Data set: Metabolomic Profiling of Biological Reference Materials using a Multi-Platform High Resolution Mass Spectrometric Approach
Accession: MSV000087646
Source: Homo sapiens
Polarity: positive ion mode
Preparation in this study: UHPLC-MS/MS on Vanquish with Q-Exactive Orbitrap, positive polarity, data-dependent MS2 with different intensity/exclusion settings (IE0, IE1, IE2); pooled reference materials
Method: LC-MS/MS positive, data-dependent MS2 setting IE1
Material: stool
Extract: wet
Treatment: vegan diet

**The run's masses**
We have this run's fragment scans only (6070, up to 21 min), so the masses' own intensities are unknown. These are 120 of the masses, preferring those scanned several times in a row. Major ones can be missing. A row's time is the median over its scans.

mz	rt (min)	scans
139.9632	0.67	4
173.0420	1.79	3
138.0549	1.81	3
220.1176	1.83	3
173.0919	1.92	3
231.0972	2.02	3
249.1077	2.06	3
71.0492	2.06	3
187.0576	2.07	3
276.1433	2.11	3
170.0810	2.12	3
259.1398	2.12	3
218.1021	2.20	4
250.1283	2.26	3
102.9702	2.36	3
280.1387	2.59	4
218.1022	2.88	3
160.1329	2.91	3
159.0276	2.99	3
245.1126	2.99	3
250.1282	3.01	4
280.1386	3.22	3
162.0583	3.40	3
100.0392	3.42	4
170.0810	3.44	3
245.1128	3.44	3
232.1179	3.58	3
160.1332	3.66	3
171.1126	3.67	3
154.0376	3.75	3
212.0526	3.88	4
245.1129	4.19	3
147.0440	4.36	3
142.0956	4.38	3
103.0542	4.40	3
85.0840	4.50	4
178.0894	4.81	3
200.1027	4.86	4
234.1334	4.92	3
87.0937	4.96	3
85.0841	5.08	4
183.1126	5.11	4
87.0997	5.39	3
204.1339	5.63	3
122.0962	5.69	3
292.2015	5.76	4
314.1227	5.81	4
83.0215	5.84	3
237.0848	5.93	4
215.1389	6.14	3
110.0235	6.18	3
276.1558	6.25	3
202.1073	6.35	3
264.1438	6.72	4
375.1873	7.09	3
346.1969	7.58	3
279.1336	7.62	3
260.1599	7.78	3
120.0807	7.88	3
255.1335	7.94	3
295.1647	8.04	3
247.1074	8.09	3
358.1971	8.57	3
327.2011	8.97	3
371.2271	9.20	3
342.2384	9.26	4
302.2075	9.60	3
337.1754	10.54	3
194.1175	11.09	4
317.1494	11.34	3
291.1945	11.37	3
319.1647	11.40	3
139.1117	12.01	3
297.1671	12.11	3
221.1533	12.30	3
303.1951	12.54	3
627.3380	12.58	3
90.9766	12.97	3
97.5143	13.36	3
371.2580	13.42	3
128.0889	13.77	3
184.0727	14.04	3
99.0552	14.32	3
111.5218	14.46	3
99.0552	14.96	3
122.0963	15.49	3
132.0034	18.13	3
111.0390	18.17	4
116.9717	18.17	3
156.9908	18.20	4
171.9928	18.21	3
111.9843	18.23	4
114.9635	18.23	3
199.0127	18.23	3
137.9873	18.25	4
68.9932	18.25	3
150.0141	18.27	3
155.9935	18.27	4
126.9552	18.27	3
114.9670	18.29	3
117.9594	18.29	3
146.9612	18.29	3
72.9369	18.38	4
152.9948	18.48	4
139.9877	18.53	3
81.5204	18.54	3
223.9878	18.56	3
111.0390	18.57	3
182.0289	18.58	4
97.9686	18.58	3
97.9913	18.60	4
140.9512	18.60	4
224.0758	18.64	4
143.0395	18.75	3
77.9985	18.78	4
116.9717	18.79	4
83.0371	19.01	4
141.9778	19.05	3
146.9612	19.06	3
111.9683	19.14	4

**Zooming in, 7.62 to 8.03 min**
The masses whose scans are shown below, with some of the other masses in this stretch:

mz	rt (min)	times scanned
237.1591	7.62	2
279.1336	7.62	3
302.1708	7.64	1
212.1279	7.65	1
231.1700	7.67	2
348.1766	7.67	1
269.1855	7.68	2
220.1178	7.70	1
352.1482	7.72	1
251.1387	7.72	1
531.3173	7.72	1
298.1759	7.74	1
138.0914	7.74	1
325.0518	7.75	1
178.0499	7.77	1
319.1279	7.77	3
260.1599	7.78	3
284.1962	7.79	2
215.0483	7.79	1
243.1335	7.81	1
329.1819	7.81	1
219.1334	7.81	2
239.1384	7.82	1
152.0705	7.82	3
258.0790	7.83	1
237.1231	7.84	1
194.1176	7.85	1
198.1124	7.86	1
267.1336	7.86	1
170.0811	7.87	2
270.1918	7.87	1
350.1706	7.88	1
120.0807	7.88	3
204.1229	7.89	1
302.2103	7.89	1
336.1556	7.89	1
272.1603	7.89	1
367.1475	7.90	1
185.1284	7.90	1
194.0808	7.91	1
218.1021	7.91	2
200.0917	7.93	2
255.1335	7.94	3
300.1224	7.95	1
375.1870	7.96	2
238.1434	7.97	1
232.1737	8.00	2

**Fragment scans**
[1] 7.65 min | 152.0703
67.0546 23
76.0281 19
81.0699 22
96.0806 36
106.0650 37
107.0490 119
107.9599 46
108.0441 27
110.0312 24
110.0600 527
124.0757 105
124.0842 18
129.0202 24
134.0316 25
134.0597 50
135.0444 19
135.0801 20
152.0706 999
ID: Composition C8H10NO2+; not identified further.
Peak assignments: m/z 152.0706 precursor; m/z 134.0597 C8H8NO+ (H2O lost); m/z 124.0757 C7H10NO+ (CO lost); m/z 110.0600 C6H8NO+ (C2H2O lost); m/z 108.0441 C6H6NO+ (C2H4O lost); m/z 107.0490 C7H7O+ (CH3NO lost); m/z 106.0650 C7H8N+ (CH2O2 lost); m/z 96.0806 C6H10N+ (C2O2 lost); m/z 81.0699 C6H9+ (C2HNO2 lost); m/z 67.0546 C5H7+ (C3H3NO2 lost)

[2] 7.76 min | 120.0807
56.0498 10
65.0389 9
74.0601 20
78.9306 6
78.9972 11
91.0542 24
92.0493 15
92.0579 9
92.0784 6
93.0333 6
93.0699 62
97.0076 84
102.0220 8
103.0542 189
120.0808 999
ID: Composition C8H10N+; not identified further. Possibly formed in the source.
Peak assignments: m/z 120.0808 precursor; m/z 103.0542 C8H7+ (NH3 lost); m/z 93.0699 C7H9+ (HCN lost); m/z 92.0493 C6H6N+ (C2H4 lost); m/z 91.0542 C7H7+ (CH3N lost); m/z 65.0389 C5H5+ (C3H5N lost); m/z 56.0498 C3H6N+ (C5H4 lost)

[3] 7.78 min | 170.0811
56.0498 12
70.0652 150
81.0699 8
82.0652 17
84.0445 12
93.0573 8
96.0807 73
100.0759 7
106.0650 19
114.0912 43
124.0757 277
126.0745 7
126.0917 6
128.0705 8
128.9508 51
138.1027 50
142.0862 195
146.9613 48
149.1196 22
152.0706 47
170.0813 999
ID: Composition C8H12NO3+; not identified further.
Candidates for C8H11NO3 [M+H]+, with the chance of each: CC1OC(=O)C2CCCN2C1=O 0.13; none of these 0.87
Peak assignments: m/z 170.0813 precursor; m/z 152.0706 C8H10NO2+ (H2O lost); m/z 142.0862 C7H12NO2+ (CO lost); m/z 124.0757 C7H10NO+ (CH2O2 lost); m/z 114.0912 C6H12NO+ (C2O2 lost); m/z 106.0650 C7H8N+ (CH2O2 + H2O lost); m/z 96.0807 C6H10N+ (C2H2O3 lost); m/z 84.0445 C4H6NO+ (C4H6O2 lost); m/z 82.0652 C5H8N+ (C3H4O3 lost); m/z 70.0652 C4H8N+; m/z 56.0498 C3H6N+

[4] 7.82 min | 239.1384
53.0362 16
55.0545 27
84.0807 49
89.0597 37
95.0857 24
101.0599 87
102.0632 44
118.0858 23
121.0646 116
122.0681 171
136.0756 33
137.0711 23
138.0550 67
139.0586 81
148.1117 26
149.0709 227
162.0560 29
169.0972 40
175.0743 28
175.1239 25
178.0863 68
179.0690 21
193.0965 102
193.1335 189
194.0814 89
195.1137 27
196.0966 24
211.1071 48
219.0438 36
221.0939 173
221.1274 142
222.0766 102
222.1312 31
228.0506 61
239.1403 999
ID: Tentative composition C12H19N2O3+.
Peak assignments: m/z 239.1403 precursor; m/z 221.1274 C12H17N2O2+ (H2O lost); m/z 211.1071 C10H15N2O3+ (C2H4 lost); m/z 196.0966 C10H14NO3+ (C2H5N lost); m/z 195.1137 C10H15N2O2+ (C2H4O lost); m/z 194.0814 C10H12NO3+ (C2H7N lost); m/z 193.1335 C11H17N2O+ (CH2O2 lost); m/z 193.0965 C10H13N2O2+ (C2H6O lost); m/z 178.0863 C10H12NO2+ (C2H7NO lost); m/z 175.0743 C11H11O2+; m/z 169.0972 C8H13N2O2+ (C4H6O lost); m/z 149.0709 C8H9N2O+ (C4H10O2 lost); m/z 148.1117 C10H14N+ (C2H5NO3 lost); m/z 138.0550 C7H8NO2+; m/z 137.0711 C7H9N2O+; m/z 136.0756 C8H10NO+; m/z 121.0646 C8H9O+; m/z 118.0858 C5H12NO2+; m/z 101.0599 C5H9O2+; m/z 95.0857 C7H11+; m/z 84.0807 C5H10N+; m/z 55.0545 C4H7+

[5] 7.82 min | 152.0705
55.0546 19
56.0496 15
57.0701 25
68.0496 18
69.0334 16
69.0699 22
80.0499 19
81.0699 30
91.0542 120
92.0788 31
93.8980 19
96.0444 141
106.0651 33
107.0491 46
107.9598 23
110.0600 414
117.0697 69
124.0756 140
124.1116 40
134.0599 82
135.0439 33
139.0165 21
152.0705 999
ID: Composition C8H10NO2+; not identified further. Class: Benzene and substituted derivatives.
Peak assignments: m/z 152.0705 precursor; m/z 135.0439 C8H7O2+ (NH3 lost); m/z 134.0599 C8H8NO+ (H2O lost); m/z 124.0756 C7H10NO+ (CO lost); m/z 110.0600 C6H8NO+ (C2H2O lost); m/z 107.0491 C7H7O+ (CH3NO lost); m/z 106.0651 C7H8N+ (CH2O2 lost); m/z 96.0444 C5H6NO+ (C3H4O lost); m/z 91.0542 C7H7+ (CH3NO2 lost); m/z 81.0699 C6H9+ (C2HNO2 lost); m/z 80.0499 C5H6N+ (C3H4O2 lost); m/z 69.0699 C5H9+ (C3HNO2 lost); m/z 68.0496 C4H6N+ (C4H4O2 lost); m/z 55.0546 C4H7+ (C4H3NO2 lost)

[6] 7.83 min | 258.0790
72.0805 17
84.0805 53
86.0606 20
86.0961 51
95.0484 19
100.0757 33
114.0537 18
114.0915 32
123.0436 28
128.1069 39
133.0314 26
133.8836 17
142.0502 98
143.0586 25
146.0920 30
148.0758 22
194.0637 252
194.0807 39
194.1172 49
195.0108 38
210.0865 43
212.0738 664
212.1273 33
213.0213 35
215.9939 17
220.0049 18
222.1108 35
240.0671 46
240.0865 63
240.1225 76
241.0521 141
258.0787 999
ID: Likely formula C11H15NO4S ([M+H]+, ion C11H16NO4S+).
Peak assignments: m/z 258.0787 precursor; m/z 241.0521 C11H13O4S+ (NH3 lost); m/z 213.0213 C9H9O4S+ (C2H7N lost); m/z 212.0738 C10H14NO2S+ (CH2O2 lost); m/z 195.0108 C9H7O3S+; m/z 194.1172 C11H16NO2+ (O2S lost); m/z 194.0807 C10H12NO3+ (CH4OS lost); m/z 194.0637 C10H12NOS+ (CH2O2 + H2O lost); m/z 142.0502 C6H8NO3+; m/z 128.1069 C7H14NO+; m/z 123.0436 C7H7O2+; m/z 114.0915 C6H12NO+; m/z 100.0757 C5H10NO+; m/z 86.0961 C5H12N+; m/z 84.0805 C5H10N+

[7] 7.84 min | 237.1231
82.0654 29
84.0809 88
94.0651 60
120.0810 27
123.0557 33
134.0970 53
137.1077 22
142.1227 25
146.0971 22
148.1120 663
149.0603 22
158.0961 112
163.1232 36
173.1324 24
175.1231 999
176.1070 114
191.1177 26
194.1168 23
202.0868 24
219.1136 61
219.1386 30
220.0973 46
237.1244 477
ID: Composition C12H17N2O3+; not identified further.
Peak assignments: m/z 237.1244 precursor; m/z 220.0973 C12H14NO3+ (NH3 lost); m/z 219.1136 C12H15N2O2+ (H2O lost); m/z 176.1070 C11H14NO+ (CH3NO2 lost); m/z 175.1231 C11H15N2+ (CH2O3 lost); m/z 158.0961 C11H12N+ (CH5NO3 lost); m/z 148.1120 C10H14N+ (C2H3NO3 lost); m/z 134.0970 C9H12N+; m/z 94.0651 C6H8N+; m/z 84.0809 C5H10N+

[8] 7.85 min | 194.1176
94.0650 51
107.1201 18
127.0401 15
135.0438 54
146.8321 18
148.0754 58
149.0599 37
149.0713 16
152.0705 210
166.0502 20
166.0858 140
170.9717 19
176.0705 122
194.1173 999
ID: Composition C11H16NO2+; not identified further.
Peak assignments: m/z 194.1173 precursor; m/z 166.0858 C9H12NO2+ (C2H4 lost); m/z 152.0705 C8H10NO2+ (C3H6 lost); m/z 149.0599 C9H9O2+ (C2H7N lost); m/z 148.0754 C9H10NO+ (C2H6O lost); m/z 135.0438 C8H7O2+ (C3H9N lost); m/z 94.0650 C6H8N+

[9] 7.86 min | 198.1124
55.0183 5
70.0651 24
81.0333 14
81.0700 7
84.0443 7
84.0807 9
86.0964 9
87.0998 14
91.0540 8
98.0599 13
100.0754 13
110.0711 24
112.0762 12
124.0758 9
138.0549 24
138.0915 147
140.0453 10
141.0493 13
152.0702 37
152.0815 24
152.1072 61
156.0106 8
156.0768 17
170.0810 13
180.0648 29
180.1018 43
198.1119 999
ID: Composition C10H16NO3+; not identified further.
Peak assignments: m/z 198.1119 precursor; m/z 180.1018 C10H14NO2+ (H2O lost); m/z 170.0810 C8H12NO3+ (C2H4 lost); m/z 152.1072 C9H14NO+ (CH2O2 lost); m/z 152.0702 C8H10NO2+ (C2H6O lost); m/z 138.0915 C8H12NO+ (C2H4O2 lost); m/z 138.0549 C7H8NO2+ (C3H8O lost); m/z 124.0758 C7H10NO+ (C3H6O2 lost); m/z 112.0762 C6H10NO+ (C4H6O2 lost); m/z 100.0754 C5H10NO+ (C5H6O2 lost); m/z 98.0599 C5H8NO+; m/z 91.0540 C7H7+; m/z 86.0964 C5H12N+; m/z 84.0807 C5H10N+; m/z 84.0443 C4H6NO+; m/z 81.0700 C6H9+; m/z 81.0333 C5H5O+; m/z 70.0651 C4H8N+

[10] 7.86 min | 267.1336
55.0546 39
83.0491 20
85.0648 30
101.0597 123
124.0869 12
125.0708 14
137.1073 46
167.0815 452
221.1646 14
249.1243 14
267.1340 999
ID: Tentative composition C13H19N2O4+.
Peak assignments: m/z 267.1340 precursor; m/z 167.0815 C8H11N2O2+; m/z 137.1073 C8H13N2+; m/z 101.0597 C5H9O2+; m/z 85.0648 C5H9O+; m/z 83.0491 C5H7O+; m/z 55.0546 C4H7+

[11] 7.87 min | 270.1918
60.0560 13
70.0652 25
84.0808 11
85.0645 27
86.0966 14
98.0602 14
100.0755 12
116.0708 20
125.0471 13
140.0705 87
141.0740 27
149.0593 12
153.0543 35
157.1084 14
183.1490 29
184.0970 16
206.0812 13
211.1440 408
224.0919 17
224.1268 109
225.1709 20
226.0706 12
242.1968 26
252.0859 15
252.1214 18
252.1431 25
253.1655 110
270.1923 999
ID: Likely formula C12H23N5O2 ([M+H]+, ion C12H24N5O2+). Class: Carboxylic acids and derivatives.
Candidates for C12H23N5O2 [M+H]+, with the chance of each: cyclo(L-Leu-Arg), CC(C)CC1NC(=O)C(CCCNC(=N)N)NC1=O 0.45; CCC(C)C1NC(=O)C(CCCNC(=N)N)NC1=O (in silico) 0.04; none of these 0.51
Peak assignments: m/z 270.1923 precursor; m/z 253.1655 C12H21N4O2+ (NH3 lost); m/z 242.1968 C11H24N5O+ (CO lost); m/z 225.1709 C11H21N4O+ (CH3NO lost); m/z 224.1268 C10H16N4O2+•; m/z 211.1440 C11H19N2O2+ (CH5N3 lost); m/z 183.1490 C10H19N2O+ (C2H5N3O lost); m/z 140.0705 C7H10NO2+; m/z 116.0708 C5H10NO2+; m/z 85.0645 C5H9O+; m/z 70.0652 C4H8N+

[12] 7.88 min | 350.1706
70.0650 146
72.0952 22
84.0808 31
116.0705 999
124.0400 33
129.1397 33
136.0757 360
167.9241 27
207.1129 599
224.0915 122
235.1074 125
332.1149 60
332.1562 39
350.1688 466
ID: Likely Ala-Tyr-Pro, CC(N)C(=O)NC(Cc1ccc(O)cc1)C(=O)N1CCCC1C(=O)O or a close isomer (C17H23N3O5, [M+H]+). Class: Carboxylic acids and derivatives.
Peak assignments: m/z 350.1688 precursor; m/z 235.1074 C12H15N2O3+; m/z 224.0915 C11H14NO4+; m/z 207.1129 C11H15N2O2+; m/z 136.0757 C8H10NO+; m/z 116.0705 C5H10NO2+; m/z 70.0650 C4H8N+

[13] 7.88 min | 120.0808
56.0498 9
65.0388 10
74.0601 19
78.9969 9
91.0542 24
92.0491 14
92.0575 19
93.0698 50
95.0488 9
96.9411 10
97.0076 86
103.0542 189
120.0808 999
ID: Composition C8H10N+; not identified further. Possibly formed in the source.
Peak assignments: m/z 120.0808 precursor; m/z 103.0542 C8H7+ (NH3 lost); m/z 93.0698 C7H9+ (HCN lost); m/z 92.0491 C6H6N+ (C2H4 lost); m/z 91.0542 C7H7+ (CH3N lost); m/z 65.0388 C5H5+ (C3H5N lost); m/z 56.0498 C3H6N+ (C5H4 lost)

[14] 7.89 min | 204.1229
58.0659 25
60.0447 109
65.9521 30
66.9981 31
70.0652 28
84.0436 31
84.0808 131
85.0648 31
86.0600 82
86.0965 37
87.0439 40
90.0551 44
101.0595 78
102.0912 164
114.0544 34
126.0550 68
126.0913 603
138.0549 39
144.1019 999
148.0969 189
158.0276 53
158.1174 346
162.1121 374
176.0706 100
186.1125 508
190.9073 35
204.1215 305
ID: Composition C9H18NO4+; not identified further. Class: Carboxylic acids and derivatives.
Peak assignments: m/z 204.1215 precursor; m/z 186.1125 C9H16NO3+ (H2O lost); m/z 162.1121 C7H16NO3+ (C2H2O lost); m/z 158.1174 C8H16NO2+ (CH2O2 lost); m/z 148.0969 C6H14NO3+ (C3H4O lost); m/z 144.1019 C7H14NO2+ (C2H4O2 lost); m/z 126.0913 C7H12NO+ (C2H6O3 lost); m/z 126.0550 C6H8NO2+; m/z 102.0912 C5H12NO+; m/z 101.0595 C5H9O2+; m/z 90.0551 C3H8NO2+; m/z 86.0600 C4H8NO+; m/z 84.0808 C5H10N+; m/z 60.0447 C2H6NO+

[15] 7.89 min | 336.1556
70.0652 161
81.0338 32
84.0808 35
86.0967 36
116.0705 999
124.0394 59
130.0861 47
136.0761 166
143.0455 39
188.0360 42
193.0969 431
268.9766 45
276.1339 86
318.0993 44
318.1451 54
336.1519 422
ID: Likely Gly-Tyr-Pro, NCC(=O)NC(Cc1ccc(O)cc1)C(=O)N1CCCC1C(=O)O or a close isomer (C16H21N3O5, [M+H]+). Class: Carboxylic acids and derivatives.
Peak assignments: m/z 336.1519 precursor; m/z 318.1451 C16H20N3O4+ (H2O lost); m/z 276.1339 C14H18N3O3+ (C2H4O2 lost); m/z 193.0969 C10H13N2O2+; m/z 136.0761 C8H10NO+; m/z 130.0861 C6H12NO2+; m/z 124.0394 C6H6NO2+; m/z 116.0705 C5H10NO2+; m/z 70.0652 C4H8N+

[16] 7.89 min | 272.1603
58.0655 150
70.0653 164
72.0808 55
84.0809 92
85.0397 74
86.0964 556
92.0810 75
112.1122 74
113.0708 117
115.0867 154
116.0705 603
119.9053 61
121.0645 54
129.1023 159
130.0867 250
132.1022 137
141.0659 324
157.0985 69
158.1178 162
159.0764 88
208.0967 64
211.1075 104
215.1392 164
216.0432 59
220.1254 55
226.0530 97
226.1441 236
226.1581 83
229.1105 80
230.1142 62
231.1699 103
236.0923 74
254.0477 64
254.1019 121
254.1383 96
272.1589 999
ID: Composition C12H22N3O4+; not identified further. Class: Carboxylic acids and derivatives.
Peak assignments: m/z 272.1589 precursor; m/z 230.1142 C9H16N3O4+ (C3H6 lost); m/z 215.1392 C10H19N2O3+ (C2H3NO lost); m/z 211.1075 C10H15N2O3+ (C2H7NO lost); m/z 208.0967 C11H14NO3+; m/z 159.0764 C6H11N2O3+; m/z 158.1178 C8H16NO2+; m/z 141.0659 C6H9N2O2+; m/z 132.1022 C6H14NO2+; m/z 130.0867 C6H12NO2+; m/z 129.1023 C6H13N2O+; m/z 121.0645 C8H9O+; m/z 116.0705 C5H10NO2+; m/z 115.0867 C5H11N2O+; m/z 113.0708 C5H9N2O+; m/z 112.1122 C7H14N+; m/z 86.0964 C5H12N+; m/z 85.0397 C3H5N2O+; m/z 84.0809 C5H10N+; m/z 72.0808 C4H10N+; m/z 70.0653 C4H8N+; m/z 58.0655 C3H8N+

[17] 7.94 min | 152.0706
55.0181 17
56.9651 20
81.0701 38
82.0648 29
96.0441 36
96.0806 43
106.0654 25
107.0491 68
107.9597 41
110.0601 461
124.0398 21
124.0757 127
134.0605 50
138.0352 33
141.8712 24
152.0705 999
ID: Composition C8H10NO2+; not identified further.
Peak assignments: m/z 152.0705 precursor; m/z 134.0605 C8H8NO+ (H2O lost); m/z 124.0757 C7H10NO+ (CO lost); m/z 124.0398 C6H6NO2+ (C2H4 lost); m/z 110.0601 C6H8NO+ (C2H2O lost); m/z 107.0491 C7H7O+ (CH3NO lost); m/z 106.0654 C7H8N+ (CH2O2 lost); m/z 96.0806 C6H10N+ (C2O2 lost); m/z 96.0441 C5H6NO+ (C3H4O lost); m/z 82.0648 C5H8N+ (C3H2O2 lost); m/z 81.0701 C6H9+ (C2HNO2 lost)

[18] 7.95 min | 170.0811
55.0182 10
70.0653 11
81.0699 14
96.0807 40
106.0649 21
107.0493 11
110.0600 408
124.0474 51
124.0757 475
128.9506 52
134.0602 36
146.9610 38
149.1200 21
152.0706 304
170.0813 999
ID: Composition C8H12NO3+; not identified further.
Peak assignments: m/z 170.0813 precursor; m/z 152.0706 C8H10NO2+ (H2O lost); m/z 134.0602 C8H8NO+ (2 H2O lost); m/z 124.0757 C7H10NO+ (CH2O2 lost); m/z 110.0600 C6H8NO+ (C2H4O2 lost); m/z 106.0649 C7H8N+ (CH2O2 + H2O lost); m/z 96.0807 C6H10N+ (C2H2O3 lost)

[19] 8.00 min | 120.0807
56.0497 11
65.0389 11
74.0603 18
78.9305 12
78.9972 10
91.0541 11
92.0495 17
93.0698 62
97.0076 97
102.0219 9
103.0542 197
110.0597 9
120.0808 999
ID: Composition C8H10N+; not identified further. Possibly formed in the source.
Peak assignments: m/z 120.0808 precursor; m/z 103.0542 C8H7+ (NH3 lost); m/z 93.0698 C7H9+ (HCN lost); m/z 92.0495 C6H6N+ (C2H4 lost); m/z 91.0541 C7H7+ (CH3N lost); m/z 65.0389 C5H5+ (C3H5N lost); m/z 56.0497 C3H6N+ (C5H4 lost)

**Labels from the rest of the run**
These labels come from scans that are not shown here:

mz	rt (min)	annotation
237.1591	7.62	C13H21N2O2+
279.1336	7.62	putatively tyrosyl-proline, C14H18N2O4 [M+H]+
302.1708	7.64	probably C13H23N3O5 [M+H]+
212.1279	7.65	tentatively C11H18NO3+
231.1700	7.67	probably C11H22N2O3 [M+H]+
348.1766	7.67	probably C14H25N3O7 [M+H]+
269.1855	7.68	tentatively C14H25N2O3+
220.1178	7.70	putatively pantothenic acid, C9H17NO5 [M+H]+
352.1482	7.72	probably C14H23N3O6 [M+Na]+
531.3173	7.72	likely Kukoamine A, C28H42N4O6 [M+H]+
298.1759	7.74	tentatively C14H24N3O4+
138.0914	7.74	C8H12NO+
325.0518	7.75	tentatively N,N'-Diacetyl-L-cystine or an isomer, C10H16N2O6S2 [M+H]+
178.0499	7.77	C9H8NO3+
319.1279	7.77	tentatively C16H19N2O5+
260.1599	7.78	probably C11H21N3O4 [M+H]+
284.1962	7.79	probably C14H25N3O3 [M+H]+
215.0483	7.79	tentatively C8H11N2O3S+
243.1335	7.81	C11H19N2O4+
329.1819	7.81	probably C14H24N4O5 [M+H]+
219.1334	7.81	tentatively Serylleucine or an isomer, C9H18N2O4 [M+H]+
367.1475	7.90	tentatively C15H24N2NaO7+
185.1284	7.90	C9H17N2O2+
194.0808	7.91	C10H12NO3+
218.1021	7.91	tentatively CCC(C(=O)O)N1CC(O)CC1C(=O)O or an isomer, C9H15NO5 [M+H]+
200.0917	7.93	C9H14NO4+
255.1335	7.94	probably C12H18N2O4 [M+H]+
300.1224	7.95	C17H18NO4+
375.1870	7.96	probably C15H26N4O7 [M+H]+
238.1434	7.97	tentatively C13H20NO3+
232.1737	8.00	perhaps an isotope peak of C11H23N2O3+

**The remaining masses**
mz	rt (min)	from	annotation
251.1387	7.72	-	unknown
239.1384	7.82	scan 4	tentatively C12H19N2O3+
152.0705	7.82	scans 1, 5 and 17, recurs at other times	C8H10NO2+ (perhaps background, or a peak's tail)
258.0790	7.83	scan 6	probably C11H15NO4S [M+H]+
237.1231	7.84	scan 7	C12H17N2O3+
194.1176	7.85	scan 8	C11H16NO2+
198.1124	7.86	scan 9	C10H16NO3+
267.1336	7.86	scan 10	tentatively C13H19N2O4+
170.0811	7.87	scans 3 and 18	C8H12NO3+
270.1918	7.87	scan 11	probably C12H23N5O2 [M+H]+
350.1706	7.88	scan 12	likely Ala-Tyr-Pro or an isomer, C17H23N3O5 [M+H]+
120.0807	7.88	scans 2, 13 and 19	C8H10N+
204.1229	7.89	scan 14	C9H18NO4+
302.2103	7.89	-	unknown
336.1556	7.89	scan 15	likely Gly-Tyr-Pro or an isomer, C16H21N3O5 [M+H]+
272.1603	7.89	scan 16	C12H22N3O4+